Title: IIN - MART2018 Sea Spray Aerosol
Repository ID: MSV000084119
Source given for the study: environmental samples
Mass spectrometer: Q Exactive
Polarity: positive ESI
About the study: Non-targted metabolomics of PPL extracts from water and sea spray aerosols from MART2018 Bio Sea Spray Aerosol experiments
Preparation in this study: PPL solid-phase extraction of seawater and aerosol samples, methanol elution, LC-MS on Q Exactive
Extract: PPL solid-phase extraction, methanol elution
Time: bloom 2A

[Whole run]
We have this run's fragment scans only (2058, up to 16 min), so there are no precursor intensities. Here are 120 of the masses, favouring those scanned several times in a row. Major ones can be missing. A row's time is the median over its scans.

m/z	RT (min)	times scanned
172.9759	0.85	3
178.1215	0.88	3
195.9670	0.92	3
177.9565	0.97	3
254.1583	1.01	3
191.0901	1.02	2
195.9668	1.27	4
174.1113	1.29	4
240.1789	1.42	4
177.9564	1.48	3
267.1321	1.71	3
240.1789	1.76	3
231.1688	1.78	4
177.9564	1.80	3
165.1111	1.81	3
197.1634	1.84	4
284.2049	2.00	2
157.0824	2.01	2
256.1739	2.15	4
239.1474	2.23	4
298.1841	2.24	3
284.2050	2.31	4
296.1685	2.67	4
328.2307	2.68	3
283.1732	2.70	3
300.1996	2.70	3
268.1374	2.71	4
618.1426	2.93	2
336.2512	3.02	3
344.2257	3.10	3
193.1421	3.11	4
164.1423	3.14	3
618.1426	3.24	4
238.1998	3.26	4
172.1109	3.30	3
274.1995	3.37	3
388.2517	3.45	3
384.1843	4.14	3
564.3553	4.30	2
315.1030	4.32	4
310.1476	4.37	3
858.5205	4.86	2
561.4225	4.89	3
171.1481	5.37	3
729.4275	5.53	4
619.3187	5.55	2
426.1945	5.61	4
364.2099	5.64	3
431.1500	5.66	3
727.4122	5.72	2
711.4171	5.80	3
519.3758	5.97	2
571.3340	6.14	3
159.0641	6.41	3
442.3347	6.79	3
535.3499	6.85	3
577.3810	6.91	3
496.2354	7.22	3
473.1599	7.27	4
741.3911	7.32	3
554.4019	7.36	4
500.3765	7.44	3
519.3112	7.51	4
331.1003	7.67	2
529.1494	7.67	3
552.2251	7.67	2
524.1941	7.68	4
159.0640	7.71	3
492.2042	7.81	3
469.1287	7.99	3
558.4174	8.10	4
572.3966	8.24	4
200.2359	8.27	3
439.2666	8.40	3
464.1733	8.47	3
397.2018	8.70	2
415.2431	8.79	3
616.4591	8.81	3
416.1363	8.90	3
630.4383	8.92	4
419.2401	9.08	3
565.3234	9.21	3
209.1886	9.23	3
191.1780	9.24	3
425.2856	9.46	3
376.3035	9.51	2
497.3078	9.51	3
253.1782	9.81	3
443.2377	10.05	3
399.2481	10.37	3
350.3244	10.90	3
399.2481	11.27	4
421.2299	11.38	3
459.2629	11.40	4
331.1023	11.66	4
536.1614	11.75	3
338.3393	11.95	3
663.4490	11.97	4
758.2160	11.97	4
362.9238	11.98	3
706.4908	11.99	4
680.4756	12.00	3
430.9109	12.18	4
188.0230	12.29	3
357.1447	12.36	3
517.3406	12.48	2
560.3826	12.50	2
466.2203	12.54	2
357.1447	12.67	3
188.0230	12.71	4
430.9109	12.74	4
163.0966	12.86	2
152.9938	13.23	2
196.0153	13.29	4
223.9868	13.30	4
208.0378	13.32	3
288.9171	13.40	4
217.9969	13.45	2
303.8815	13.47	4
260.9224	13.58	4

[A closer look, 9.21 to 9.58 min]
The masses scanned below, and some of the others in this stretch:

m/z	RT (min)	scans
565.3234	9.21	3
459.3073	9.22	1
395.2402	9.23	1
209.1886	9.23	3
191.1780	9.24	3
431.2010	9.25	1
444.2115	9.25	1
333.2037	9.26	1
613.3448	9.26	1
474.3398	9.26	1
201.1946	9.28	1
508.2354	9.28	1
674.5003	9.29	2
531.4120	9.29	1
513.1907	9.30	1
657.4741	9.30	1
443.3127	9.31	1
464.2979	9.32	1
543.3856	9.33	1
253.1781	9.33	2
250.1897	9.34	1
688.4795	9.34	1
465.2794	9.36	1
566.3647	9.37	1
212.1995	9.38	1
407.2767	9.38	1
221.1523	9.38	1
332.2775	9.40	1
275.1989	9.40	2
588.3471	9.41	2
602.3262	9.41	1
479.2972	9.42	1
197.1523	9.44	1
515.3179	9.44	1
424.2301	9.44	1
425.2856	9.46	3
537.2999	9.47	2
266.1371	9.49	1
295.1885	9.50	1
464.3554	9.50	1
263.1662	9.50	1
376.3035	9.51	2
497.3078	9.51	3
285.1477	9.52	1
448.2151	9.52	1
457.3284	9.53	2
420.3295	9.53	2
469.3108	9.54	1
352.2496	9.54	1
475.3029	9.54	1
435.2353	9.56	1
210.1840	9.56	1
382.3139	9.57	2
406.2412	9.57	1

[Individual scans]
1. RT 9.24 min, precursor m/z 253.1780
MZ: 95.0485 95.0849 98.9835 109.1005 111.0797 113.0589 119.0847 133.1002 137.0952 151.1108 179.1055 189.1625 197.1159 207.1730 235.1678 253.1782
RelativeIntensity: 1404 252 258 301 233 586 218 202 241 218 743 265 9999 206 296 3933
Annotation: Ion C15H25O3+, likely [M+H]+ of C15H24O3; structure open.
Assigned peaks: 95.0485 C6H7O+; 113.0589 C6H9O2+; 179.1055 C11H15O2+ loss of C4H10O; 197.1159 C11H17O3+ loss of C4H8; 253.1782 precursor

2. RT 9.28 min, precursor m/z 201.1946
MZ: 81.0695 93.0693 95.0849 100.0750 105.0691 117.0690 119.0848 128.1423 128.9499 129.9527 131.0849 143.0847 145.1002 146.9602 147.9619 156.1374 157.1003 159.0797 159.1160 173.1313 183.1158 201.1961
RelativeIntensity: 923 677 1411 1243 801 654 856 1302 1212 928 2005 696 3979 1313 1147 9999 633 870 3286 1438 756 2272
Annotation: Ion formula probably C11H25N2O+. The call may need more than this one scan.

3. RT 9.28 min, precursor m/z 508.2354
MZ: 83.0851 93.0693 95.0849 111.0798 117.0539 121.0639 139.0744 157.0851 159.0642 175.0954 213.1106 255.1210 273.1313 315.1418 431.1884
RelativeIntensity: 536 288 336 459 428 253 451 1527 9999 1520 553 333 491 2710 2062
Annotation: Ion C22H38NO12+, likely [M+NH4]+ of C22H34O12; structure open.
Assigned peaks: 83.0851 C6H11+; 111.0798 C7H11O+; 117.0539 C5H9O3+; 139.0744 C8H11O2+; 157.0851 C8H13O3+; 159.0642 C7H11O4+; 175.0954 C8H15O4+; 213.1106 C11H17O4+; 273.1313 C13H21O6+; 315.1418 C15H23O7+; 431.1884 C20H31O10+ loss of C2H7NO2

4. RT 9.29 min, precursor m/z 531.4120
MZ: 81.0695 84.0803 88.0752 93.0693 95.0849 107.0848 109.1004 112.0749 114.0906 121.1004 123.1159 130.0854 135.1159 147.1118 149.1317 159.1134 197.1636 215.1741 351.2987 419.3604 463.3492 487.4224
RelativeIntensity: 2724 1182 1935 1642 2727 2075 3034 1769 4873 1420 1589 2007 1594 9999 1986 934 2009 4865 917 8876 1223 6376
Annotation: Composition C32H55N2O4+; not identified further. Class: Prenol lipids.
Assigned peaks: 81.0695 C6H9+; 84.0803 C5H10N+; 88.0752 C4H10NO+; 93.0693 C7H9+; 95.0849 C7H11+; 107.0848 C8H11+; 109.1004 C8H13+; 112.0749 C6H10NO+; 114.0906 C6H12NO+; 121.1004 C9H13+; 123.1159 C9H15+; 130.0854 C6H12NO2+; 135.1159 C10H15+; 147.1118 C6H15N2O2+; 149.1317 C11H17+; 197.1636 C11H21N2O+; 215.1741 C11H23N2O2+; 351.2987 C21H39N2O2+; 419.3604 C26H47N2O2+; 463.3492 C27H47N2O4+ loss of C5H8; 487.4224 C31H55N2O2+ loss of CO2

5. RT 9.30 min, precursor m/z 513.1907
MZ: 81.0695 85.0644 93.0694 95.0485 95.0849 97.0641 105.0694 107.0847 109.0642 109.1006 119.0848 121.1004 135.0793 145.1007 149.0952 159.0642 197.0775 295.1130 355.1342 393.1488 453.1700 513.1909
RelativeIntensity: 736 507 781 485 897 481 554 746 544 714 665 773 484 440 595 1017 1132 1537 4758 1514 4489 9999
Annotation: Elutes with scan 3, and together they fit one molecule, C22H34O12, as [M+NH4]+ there and [M+Na]+ here. So this ion is probably C22H34NaO12+.
Assigned peaks: 81.0695 C6H9+; 85.0644 C5H9O+; 93.0694 C7H9+; 95.0485 C6H7O+; 95.0849 C7H11+; 97.0641 C6H9O+; 105.0694 C8H9+; 107.0847 C8H11+; 109.0642 C7H9O+; 109.1006 C8H13+; 119.0848 C9H11+; 121.1004 C9H13+; 135.0793 C9H11O+; 145.1007 C11H13+; 149.0952 C10H13O+; 159.0642 C7H11O4+; 197.0775 C8H14NaO4+; 295.1130 C13H20NaO6+; 355.1342 C15H24NaO8+; 393.1488 C18H26NaO8+; 453.1700 C20H30NaO10+ loss of C2H4O2; 513.1909 precursor

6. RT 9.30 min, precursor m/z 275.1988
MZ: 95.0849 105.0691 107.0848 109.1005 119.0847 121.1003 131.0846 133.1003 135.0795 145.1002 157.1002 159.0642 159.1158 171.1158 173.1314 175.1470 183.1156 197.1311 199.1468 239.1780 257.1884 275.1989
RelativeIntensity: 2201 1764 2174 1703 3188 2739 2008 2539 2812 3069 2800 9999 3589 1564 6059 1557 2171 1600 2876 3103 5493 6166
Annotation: Composition C18H27O2+; not identified further.
Assigned peaks: 95.0849 C7H11+; 105.0691 C8H9+; 107.0848 C8H11+; 109.1005 C8H13+; 119.0847 C9H11+; 121.1003 C9H13+; 131.0846 C10H11+; 133.1003 C10H13+; 135.0795 C9H11O+; 145.1002 C11H13+; 157.1002 C12H13+; 159.1158 C12H15+; 171.1158 C13H15+; 173.1314 C13H17+; 175.1470 C13H19+; 197.1311 C15H17+; 199.1468 C15H19+ loss of C3H8O2; 239.1780 C18H23+ loss of 2 H2O; 257.1884 C18H25O+ loss of H2O; 275.1989 precursor

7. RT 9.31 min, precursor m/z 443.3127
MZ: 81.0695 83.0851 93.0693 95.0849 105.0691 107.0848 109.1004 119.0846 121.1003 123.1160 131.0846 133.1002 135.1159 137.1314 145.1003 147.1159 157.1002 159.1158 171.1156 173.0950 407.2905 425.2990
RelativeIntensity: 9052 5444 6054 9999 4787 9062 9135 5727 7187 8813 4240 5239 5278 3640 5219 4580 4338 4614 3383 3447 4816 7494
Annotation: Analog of Bufalin (CC12CCC(O)CC1CCC1C2CCC2(C)C(c3ccc(=O)oc3)CCC12O); mass difference +56.0626, +C4H8. (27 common, 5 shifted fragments) Ion C28H43O4+, neutral C28H42O4. Treat the relationship as a lead only.
Assigned peaks: 81.0695 C6H9+; 83.0851 C6H11+; 93.0693 C7H9+; 95.0849 C7H11+; 105.0691 C8H9+; 107.0848 C8H11+; 109.1004 C8H13+; 119.0846 C9H11+; 121.1003 C9H13+; 123.1160 C9H15+; 131.0846 C10H11+; 133.1002 C10H13+; 135.1159 C10H15+; 137.1314 C10H17+; 145.1003 C11H13+; 147.1159 C11H15+; 157.1002 C12H13+; 159.1158 C12H15+; 171.1156 C13H15+; 173.0950 C12H13O+; 407.2905 C28H39O2+ loss of 2 H2O

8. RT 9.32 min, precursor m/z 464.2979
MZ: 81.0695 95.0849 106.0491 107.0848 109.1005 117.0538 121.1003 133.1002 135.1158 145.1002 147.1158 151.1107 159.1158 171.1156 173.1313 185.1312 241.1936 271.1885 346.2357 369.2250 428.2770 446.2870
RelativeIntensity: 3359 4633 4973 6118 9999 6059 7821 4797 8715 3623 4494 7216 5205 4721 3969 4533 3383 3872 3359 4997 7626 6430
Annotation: Composition C26H42NO6+; not identified further.
Assigned peaks: 81.0695 C6H9+; 95.0849 C7H11+; 106.0491 C3H8NO3+; 107.0848 C8H11+; 109.1005 C8H13+; 117.0538 C5H9O3+; 121.1003 C9H13+; 133.1002 C10H13+; 135.1158 C10H15+; 145.1002 C11H13+; 147.1158 C11H15+; 151.1107 C10H15O+; 159.1158 C12H15+; 171.1156 C13H15+; 173.1313 C13H17+; 185.1312 C14H17+; 241.1936 C18H25+; 271.1885 C15H27O4+; 346.2357 C21H32NO3+; 369.2250 C20H33O6+ loss of C6H9N; 428.2770 C26H38NO4+ loss of 2 H2O; 446.2870 C26H40NO5+ loss of H2O

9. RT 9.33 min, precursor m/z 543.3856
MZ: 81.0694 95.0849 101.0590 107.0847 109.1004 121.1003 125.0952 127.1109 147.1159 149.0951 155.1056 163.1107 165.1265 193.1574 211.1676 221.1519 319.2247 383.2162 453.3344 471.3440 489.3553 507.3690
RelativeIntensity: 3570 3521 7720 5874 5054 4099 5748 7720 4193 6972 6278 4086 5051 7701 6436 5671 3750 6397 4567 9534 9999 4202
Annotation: Ion C30H55O8+, likely [M+H]+ of C30H54O8; structure open. Class: Prenol lipids.
Assigned peaks: 81.0694 C6H9+; 95.0849 C7H11+; 101.0590 C5H9O2+; 107.0847 C8H11+; 109.1004 C8H13+; 121.1003 C9H13+; 125.0952 C8H13O+; 127.1109 C8H15O+; 147.1159 C11H15+; 149.0951 C10H13O+; 155.1056 C9H15O2+; 163.1107 C11H15O+; 165.1265 C11H17O+; 193.1574 C13H21O+; 211.1676 C13H23O2+; 221.1519 C14H21O2+; 453.3344 C30H45O3+; 471.3440 C30H47O4+; 489.3553 C30H49O5+ loss of 3 H2O

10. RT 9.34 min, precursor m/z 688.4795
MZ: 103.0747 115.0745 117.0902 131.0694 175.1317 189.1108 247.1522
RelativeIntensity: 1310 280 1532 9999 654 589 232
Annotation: Ion C33H70NO13+, likely [M+NH4]+ of C33H66O13; structure open.
Assigned peaks: 103.0747 C5H11O2+; 117.0902 C6H13O2+; 131.0694 C6H11O3+; 175.1317 C9H19O3+; 189.1108 C9H17O4+
Candidates for C33H66O13 [M+NH4]+, with the chance of each: 12% CC(O)COC(C)COC(C)COC(C)COC(C)COC(C)COC(C)COC(C)COC(C)COC(C)COC(C)C(=O)O (in silico); 6% CC(O)COC(C)COC(C)COC(C)COC(C)COC(C)COC(C)COC(C)COC(C)COC(C)COCCC(=O)O; 82% other

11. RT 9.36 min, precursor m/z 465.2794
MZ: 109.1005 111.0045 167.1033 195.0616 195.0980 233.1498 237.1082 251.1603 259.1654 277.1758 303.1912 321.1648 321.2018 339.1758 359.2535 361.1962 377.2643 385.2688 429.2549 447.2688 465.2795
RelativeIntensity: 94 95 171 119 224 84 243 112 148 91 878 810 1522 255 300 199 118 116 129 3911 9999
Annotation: Ion C24H42NaO7+, likely [M+Na]+ of C24H42O7; structure open.
Assigned peaks: 167.1033 C8H16NaO2+; 195.0980 C9H16NaO3+; 237.1082 C11H18NaO4+; 303.1912 C17H28NaO3+; 321.1648 C16H26NaO5+; 321.2018 C17H30NaO4+; 339.1758 C16H28NaO6+; 359.2535 C21H36NaO3+; 361.1962 C19H30NaO5+; 447.2688 C24H40NaO6+ loss of H2O; 465.2795 precursor

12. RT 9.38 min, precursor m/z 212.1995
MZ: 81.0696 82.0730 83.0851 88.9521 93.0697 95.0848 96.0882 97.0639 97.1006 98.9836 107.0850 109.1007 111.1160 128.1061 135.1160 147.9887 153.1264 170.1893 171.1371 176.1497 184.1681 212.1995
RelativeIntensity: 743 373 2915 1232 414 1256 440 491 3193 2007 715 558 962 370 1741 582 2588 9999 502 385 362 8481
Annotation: Composition C13H26NO+; not identified further.
Assigned peaks: 81.0696 C6H9+; 83.0851 C6H11+; 93.0697 C7H9+; 95.0848 C7H11+; 97.0639 C6H9O+; 97.1006 C7H13+; 107.0850 C8H11+; 109.1007 C8H13+; 111.1160 C8H15+; 135.1160 C10H15+; 153.1264 C10H17O+ loss of C3H9N; 170.1893 C11H24N+ loss of C2H2O; 212.1995 precursor
Candidates for C13H25NO [M+H]+, with the chance of each: 6% CCCC1CCC2C(CCC(O)C2C)N1; 4% N-undec-10-enylacetamide, C=CCCCCCCCCCNC(C)=O; 90% other

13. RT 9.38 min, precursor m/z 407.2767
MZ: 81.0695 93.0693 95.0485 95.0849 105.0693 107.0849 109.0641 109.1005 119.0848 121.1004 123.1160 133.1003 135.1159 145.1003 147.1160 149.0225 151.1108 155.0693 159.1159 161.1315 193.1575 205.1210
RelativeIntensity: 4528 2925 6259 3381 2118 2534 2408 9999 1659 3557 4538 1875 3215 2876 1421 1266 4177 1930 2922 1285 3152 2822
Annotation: Composition C24H39O5+; not identified further.
Assigned peaks: 81.0695 C6H9+; 93.0693 C7H9+; 95.0485 C6H7O+; 95.0849 C7H11+; 105.0693 C8H9+; 107.0849 C8H11+; 109.0641 C7H9O+; 109.1005 C8H13+; 119.0848 C9H11+; 121.1004 C9H13+; 123.1160 C9H15+; 133.1003 C10H13+; 135.1159 C10H15+; 145.1003 C11H13+; 147.1160 C11H15+; 149.0225 C8H5O3+; 151.1108 C10H15O+; 155.0693 C8H11O3+; 159.1159 C12H15+; 161.1315 C12H17+; 193.1575 C13H21O+; 205.1210 C13H17O2+

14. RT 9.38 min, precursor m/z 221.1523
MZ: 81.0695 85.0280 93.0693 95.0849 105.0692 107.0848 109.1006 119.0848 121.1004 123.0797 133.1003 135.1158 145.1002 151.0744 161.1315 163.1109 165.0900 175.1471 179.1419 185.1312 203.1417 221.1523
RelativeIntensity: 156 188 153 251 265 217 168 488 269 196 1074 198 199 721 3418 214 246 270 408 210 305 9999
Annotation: Composition C14H21O2+; not identified further.
Assigned peaks: 81.0695 C6H9+; 85.0280 C4H5O2+; 93.0693 C7H9+; 95.0849 C7H11+; 105.0692 C8H9+; 107.0848 C8H11+; 109.1006 C8H13+; 119.0848 C9H11+; 121.1004 C9H13+; 123.0797 C8H11O+ loss of C6H10O; 133.1003 C10H13+ loss of C4H8O2; 135.1158 C10H15+ loss of C4H6O2; 145.1002 C11H13+ loss of C3H8O2; 151.0744 C9H11O2+ loss of C5H10; 161.1315 C12H17+ loss of C2H4O2; 163.1109 C11H15O+ loss of C3H6O; 165.0900 C10H13O2+ loss of C4H8; 175.1471 C13H19+ loss of CH2O2; 179.1419 C12H19O+ loss of C2H2O; 185.1312 C14H17+ loss of 2 H2O; 203.1417 C14H19O+ loss of H2O; 221.1523 precursor

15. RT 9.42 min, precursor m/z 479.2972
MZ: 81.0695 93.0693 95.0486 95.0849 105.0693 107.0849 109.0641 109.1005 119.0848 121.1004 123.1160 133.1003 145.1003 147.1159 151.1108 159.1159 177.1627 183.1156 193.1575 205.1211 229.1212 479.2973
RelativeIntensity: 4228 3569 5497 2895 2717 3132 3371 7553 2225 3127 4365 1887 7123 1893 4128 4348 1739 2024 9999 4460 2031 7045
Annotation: Composition C27H43O7+; not identified further.
Assigned peaks: 81.0695 C6H9+; 93.0693 C7H9+; 95.0486 C6H7O+; 95.0849 C7H11+; 105.0693 C8H9+; 107.0849 C8H11+; 109.0641 C7H9O+; 109.1005 C8H13+; 119.0848 C9H11+; 121.1004 C9H13+; 123.1160 C9H15+; 133.1003 C10H13+; 145.1003 C11H13+; 147.1159 C11H15+; 151.1108 C10H15O+; 159.1159 C12H15+; 177.1627 C13H21+; 183.1156 C14H15+; 193.1575 C13H21O+; 205.1211 C13H17O2+; 229.1212 C15H17O2+; 479.2973 precursor

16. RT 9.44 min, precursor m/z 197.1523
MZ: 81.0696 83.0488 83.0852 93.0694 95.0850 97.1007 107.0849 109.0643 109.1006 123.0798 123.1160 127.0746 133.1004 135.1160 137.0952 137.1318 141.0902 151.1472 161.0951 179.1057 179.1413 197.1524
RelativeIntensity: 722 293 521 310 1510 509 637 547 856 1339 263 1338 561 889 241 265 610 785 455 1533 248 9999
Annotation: Composition C12H21O2+; not identified further.
Assigned peaks: 81.0696 C6H9+; 83.0488 C5H7O+; 83.0852 C6H11+; 93.0694 C7H9+; 95.0850 C7H11+; 97.1007 C7H13+; 107.0849 C8H11+ loss of C4H10O2; 109.0643 C7H9O+ loss of C5H12O; 109.1006 C8H13+ loss of C4H8O2; 123.0798 C8H11O+ loss of C4H10O; 123.1160 C9H15+ loss of C3H6O2; 127.0746 C7H11O2+ loss of C5H10; 133.1004 C10H13+; 135.1160 C10H15+ loss of C2H6O2; 137.0952 C9H13O+ loss of C3H8O; 137.1318 C10H17+ loss of C2H4O2; 141.0902 C8H13O2+ loss of C4H8; 151.1472 C11H19+ loss of CH2O2; 179.1413 C12H19O+ loss of H2O; 197.1524 precursor

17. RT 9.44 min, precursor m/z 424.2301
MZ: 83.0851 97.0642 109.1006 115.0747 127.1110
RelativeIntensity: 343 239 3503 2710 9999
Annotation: Ion formula probably C22H34NO7+.
Assigned peaks: 109.1006 C8H13+; 115.0747 C6H11O2+; 127.1110 C8H15O+

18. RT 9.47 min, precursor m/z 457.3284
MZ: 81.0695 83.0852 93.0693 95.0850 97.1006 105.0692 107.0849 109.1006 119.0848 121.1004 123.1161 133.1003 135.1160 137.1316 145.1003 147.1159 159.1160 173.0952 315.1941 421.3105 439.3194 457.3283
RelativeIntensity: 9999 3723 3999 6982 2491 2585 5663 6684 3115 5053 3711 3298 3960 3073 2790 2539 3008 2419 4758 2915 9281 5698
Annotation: Composition C29H45O4+; not identified further.
Assigned peaks: 81.0695 C6H9+; 83.0852 C6H11+; 93.0693 C7H9+; 95.0850 C7H11+; 97.1006 C7H13+; 105.0692 C8H9+; 107.0849 C8H11+; 109.1006 C8H13+; 119.0848 C9H11+; 121.1004 C9H13+; 123.1161 C9H15+; 133.1003 C10H13+; 135.1160 C10H15+; 137.1316 C10H17+; 145.1003 C11H13+; 147.1159 C11H15+; 159.1160 C12H15+; 173.0952 C12H13O+; 315.1941 C20H27O3+; 457.3283 precursor

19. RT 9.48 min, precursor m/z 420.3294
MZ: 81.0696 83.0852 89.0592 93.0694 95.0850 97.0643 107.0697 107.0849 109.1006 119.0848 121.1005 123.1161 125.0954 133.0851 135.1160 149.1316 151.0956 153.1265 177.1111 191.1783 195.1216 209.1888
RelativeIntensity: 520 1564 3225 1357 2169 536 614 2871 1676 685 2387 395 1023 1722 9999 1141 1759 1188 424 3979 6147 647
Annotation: Ion C22H46NO6+, likely [M+NH4]+ of C22H42O6; structure open.
Assigned peaks: 81.0696 C6H9+; 83.0852 C6H11+; 93.0694 C7H9+; 95.0850 C7H11+; 97.0643 C6H9O+; 107.0697 C4H11O3+; 107.0849 C8H11+; 109.1006 C8H13+; 119.0848 C9H11+; 121.1005 C9H13+; 125.0954 C8H13O+; 135.1160 C10H15+; 149.1316 C11H17+; 151.0956 C6H15O4+; 153.1265 C10H17O+; 191.1783 C14H23+; 195.1216 C8H19O5+; 209.1888 C14H25O+

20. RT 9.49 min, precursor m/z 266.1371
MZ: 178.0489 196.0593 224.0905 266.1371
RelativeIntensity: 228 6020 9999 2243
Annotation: Composition C14H20NO4+; not identified further.
Assigned peaks: 196.0593 C9H10NO4+ loss of C5H10; 224.0905 C11H14NO4+ loss of C3H6; 266.1371 precursor

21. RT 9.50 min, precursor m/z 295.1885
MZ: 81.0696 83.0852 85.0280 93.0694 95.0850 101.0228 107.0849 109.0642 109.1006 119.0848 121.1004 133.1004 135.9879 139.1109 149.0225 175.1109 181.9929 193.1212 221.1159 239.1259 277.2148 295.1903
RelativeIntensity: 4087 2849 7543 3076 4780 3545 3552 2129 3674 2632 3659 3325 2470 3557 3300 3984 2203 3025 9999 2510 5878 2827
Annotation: Composition C17H27O4+; not identified further.
Assigned peaks: 81.0696 C6H9+; 83.0852 C6H11+; 85.0280 C4H5O2+; 93.0694 C7H9+; 95.0850 C7H11+; 101.0228 C4H5O3+; 107.0849 C8H11+; 109.0642 C7H9O+; 109.1006 C8H13+; 119.0848 C9H11+; 121.1004 C9H13+; 133.1004 C10H13+; 139.1109 C9H15O+; 149.0225 C8H5O3+; 175.1109 C12H15O+; 193.1212 C12H17O2+; 221.1159 C13H17O3+ loss of C4H10O; 239.1259 C13H19O4+ loss of C4H8; 295.1903 precursor

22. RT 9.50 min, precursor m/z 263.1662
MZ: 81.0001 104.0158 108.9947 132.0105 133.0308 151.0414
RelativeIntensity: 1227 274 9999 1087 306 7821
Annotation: Formula candidates: C13H27O3S+, score 0.54. The first would be C13H26O3S as [M+H]+. Under C13H27O3S+: peaks explained: 151.0414 C5H11O3S+, 108.9947 C2H5O3S+, 81.0001 CH5O2S+.

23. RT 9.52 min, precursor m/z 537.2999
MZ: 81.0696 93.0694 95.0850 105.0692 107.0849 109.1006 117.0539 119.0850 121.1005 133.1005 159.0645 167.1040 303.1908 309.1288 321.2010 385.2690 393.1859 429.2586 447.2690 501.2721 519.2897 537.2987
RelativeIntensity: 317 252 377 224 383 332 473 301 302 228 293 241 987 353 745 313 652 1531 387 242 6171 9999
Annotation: Ion C27H46NaO9+, likely [M+Na]+ of C27H46O9; structure open.
Assigned peaks: 81.0696 C6H9+; 93.0694 C7H9+; 95.0850 C7H11+; 107.0849 C8H11+; 109.1006 C8H13+; 117.0539 C5H9O3+; 119.0850 C9H11+; 121.1005 C9H13+; 159.0645 C7H11O4+; 303.1908 C17H28NaO3+; 309.1288 C14H22NaO6+; 321.2010 C17H30NaO4+; 385.2690 C23H38NaO3+; 393.1859 C19H30NaO7+; 429.2586 C24H38NaO5+; 447.2690 C24H40NaO6+ loss of C3H6O3; 519.2897 C27H44NaO8+ loss of H2O; 537.2987 precursor

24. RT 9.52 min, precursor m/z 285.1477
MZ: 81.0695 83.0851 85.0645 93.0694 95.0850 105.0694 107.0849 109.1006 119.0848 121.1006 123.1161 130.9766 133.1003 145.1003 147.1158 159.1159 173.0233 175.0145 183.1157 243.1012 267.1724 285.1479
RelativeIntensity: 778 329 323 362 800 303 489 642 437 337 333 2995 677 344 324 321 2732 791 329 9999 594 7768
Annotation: Mass differences fit C3H6 to 243.1012. Small ions: 133.1003 C10H13+, 109.1006 C8H13+, 95.0850 C7H11+, 81.0695 C6H9+.

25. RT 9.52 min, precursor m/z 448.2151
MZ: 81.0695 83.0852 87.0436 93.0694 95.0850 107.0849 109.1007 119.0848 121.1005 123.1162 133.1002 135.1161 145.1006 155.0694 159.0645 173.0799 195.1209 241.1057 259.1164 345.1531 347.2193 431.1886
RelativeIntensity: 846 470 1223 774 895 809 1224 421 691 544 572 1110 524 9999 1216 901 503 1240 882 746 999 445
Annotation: Tentatively CC1CC(=O)OC(C)CC(=O)OC(C)CC(=O)OC(C)CC(=O)OC(C)CC(=O)O1 or a related isomer (C20H30O10, [M+NH4]+).
Assigned peaks: 81.0695 C6H9+; 83.0852 C6H11+; 87.0436 C4H7O2+; 93.0694 C7H9+; 95.0850 C7H11+; 107.0849 C8H11+; 109.1007 C8H13+; 119.0848 C9H11+; 121.1005 C9H13+; 123.1162 C9H15+; 133.1002 C10H13+; 135.1161 C10H15+; 145.1006 C11H13+; 155.0694 C8H11O3+; 159.0645 C7H11O4+; 173.0799 C8H13O4+; 195.1209 C8H19O5+; 241.1057 C12H17O5+; 259.1164 C12H19O6+; 345.1531 C16H25O8+; 431.1886 C20H31O10+ loss of NH3
Candidates for C20H30O10 [M+NH4]+, with the chance of each: 41% CC1CC(=O)OC(C)CC(=O)OC(C)CC(=O)OC(C)CC(=O)OC(C)CC(=O)O1; 59% other

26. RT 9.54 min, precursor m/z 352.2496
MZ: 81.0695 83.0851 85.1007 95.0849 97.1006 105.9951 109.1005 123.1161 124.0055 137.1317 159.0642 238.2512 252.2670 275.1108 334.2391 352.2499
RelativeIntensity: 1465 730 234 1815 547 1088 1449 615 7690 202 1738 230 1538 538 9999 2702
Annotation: Ion C17H38NO4S+, likely [M+H]+ of C17H37NO4S; structure open. Class: Organic sulfonic acids and derivatives.
Assigned peaks: 81.0695 C6H9+; 83.0851 C6H11+; 95.0849 C7H11+; 97.1006 C7H13+; 105.9951 C2H4NO2S+; 109.1005 C8H13+; 123.1161 C9H15+; 124.0055 C2H6NO3S+; 159.0642 C7H11O4+; 252.2670 C17H34N+; 334.2391 C17H36NO3S+ loss of H2O; 352.2499 precursor

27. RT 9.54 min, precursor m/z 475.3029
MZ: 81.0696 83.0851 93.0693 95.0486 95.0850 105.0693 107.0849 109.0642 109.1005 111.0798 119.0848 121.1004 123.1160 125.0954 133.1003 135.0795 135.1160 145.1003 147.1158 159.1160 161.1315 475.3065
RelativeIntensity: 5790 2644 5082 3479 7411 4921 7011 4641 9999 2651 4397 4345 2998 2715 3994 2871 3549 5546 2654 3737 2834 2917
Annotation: Composition C28H43O6+; not identified further.
Assigned peaks: 81.0696 C6H9+; 83.0851 C6H11+; 93.0693 C7H9+; 95.0486 C6H7O+; 95.0850 C7H11+; 105.0693 C8H9+; 107.0849 C8H11+; 109.0642 C7H9O+; 109.1005 C8H13+; 111.0798 C7H11O+; 119.0848 C9H11+; 121.1004 C9H13+; 123.1160 C9H15+; 125.0954 C8H13O+; 133.1003 C10H13+; 135.0795 C9H11O+; 135.1160 C10H15+; 145.1003 C11H13+; 147.1158 C11H15+; 159.1160 C12H15+; 161.1315 C12H17+; 475.3065 precursor
Candidates for C28H42O6 [M+H]+, with the chance of each: 34% Ambruticin, CCC1OC(C(C)=CC(C)C=CC2C(C)C2C=CC2OC(CC(=O)O)CC(O)C2O)CC=C1C; 66% other

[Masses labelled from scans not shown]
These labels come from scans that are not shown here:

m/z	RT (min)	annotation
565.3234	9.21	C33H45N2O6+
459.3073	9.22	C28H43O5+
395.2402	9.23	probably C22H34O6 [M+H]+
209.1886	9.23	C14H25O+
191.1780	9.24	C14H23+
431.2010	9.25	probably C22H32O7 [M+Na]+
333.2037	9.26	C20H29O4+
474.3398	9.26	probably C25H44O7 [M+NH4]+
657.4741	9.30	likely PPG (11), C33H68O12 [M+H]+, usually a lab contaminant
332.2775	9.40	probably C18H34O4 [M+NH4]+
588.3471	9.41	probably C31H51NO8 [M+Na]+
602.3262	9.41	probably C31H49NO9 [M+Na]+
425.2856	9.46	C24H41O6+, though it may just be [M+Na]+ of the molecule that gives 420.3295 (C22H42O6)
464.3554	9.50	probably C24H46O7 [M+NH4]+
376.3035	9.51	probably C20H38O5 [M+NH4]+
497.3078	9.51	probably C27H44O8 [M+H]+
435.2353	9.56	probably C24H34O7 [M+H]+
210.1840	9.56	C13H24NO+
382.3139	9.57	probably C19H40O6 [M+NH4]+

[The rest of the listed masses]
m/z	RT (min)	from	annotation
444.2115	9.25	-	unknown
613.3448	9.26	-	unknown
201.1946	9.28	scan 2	tentatively C11H25N2O+
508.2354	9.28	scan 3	probably C22H34O12 [M+NH4]+
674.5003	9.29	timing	probably [M+NH4]+ of the molecule that gives 657.4741 (likely PPG (11)), usually a lab contaminant
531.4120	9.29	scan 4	C32H55N2O4+
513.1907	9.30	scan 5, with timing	probably [M+Na]+ of the molecule that gives 508.2354 (C22H34O12)
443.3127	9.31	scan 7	C28H43O4+
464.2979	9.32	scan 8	C26H42NO6+
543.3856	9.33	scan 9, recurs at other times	probably C30H54O8 [M+H]+ (perhaps background, or a peak's tail)
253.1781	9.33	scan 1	probably C15H24O3 [M+H]+
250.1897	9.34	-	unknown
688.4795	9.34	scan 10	probably C33H66O13 [M+NH4]+
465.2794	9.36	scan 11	probably C24H42O7 [M+Na]+
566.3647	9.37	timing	probably [M+H]+ of the molecule that gives 588.3471 (C31H51NO8)
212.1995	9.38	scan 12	C13H26NO+
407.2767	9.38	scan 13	C24H39O5+
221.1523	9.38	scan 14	C14H21O2+
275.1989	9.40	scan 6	C18H27O2+
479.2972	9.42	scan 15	C27H43O7+
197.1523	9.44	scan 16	C12H21O2+
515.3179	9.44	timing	probably [M+H]+ of the molecule that gives 537.2999 (C27H46O9)
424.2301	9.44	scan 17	tentatively C22H34NO7+
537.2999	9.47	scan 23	probably C27H46O9 [M+Na]+
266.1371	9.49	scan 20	C14H20NO4+
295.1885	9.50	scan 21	C17H27O4+
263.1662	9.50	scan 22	unknown
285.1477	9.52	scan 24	unknown
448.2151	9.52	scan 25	tentatively CC1CC(=O)OC(C)CC(=O)OC(C)CC(=O)OC(C)CC(=O)OC(C)CC(=O)O1 or an isomer, C20H30O10 [M+NH4]+, usually a lab contaminant
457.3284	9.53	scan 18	C29H45O4+
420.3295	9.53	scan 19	probably C22H42O6 [M+NH4]+
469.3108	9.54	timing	probably [M+Na]+ of the molecule that gives 464.3554 (C24H46O7)
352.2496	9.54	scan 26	probably C17H37NO4S [M+H]+
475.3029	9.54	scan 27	C28H43O6+
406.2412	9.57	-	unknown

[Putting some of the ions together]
- At 9.28 min, 2 masses probably come from one molecule, C22H34O12: 508.2354 [M+NH4]+ and 513.1907 [M+Na]+.
- At 9.30 min, 2 masses probably come from one molecule, likely PPG (11) (C33H68O12), usually a lab contaminant: 657.4741 [M+H]+ and 674.5003 [M+NH4]+.
- At 9.41 min, 2 masses probably come from one molecule, C31H51NO8: 588.3471 [M+Na]+ and 566.3647 [M+H]+.
- At 9.47 min, 2 masses probably come from one molecule, C27H46O9: 537.2999 [M+Na]+ and 515.3179 [M+H]+.
- At 9.50 min, 2 masses probably come from one molecule, C24H46O7: 464.3554 [M+NH4]+ and 469.3108 [M+Na]+.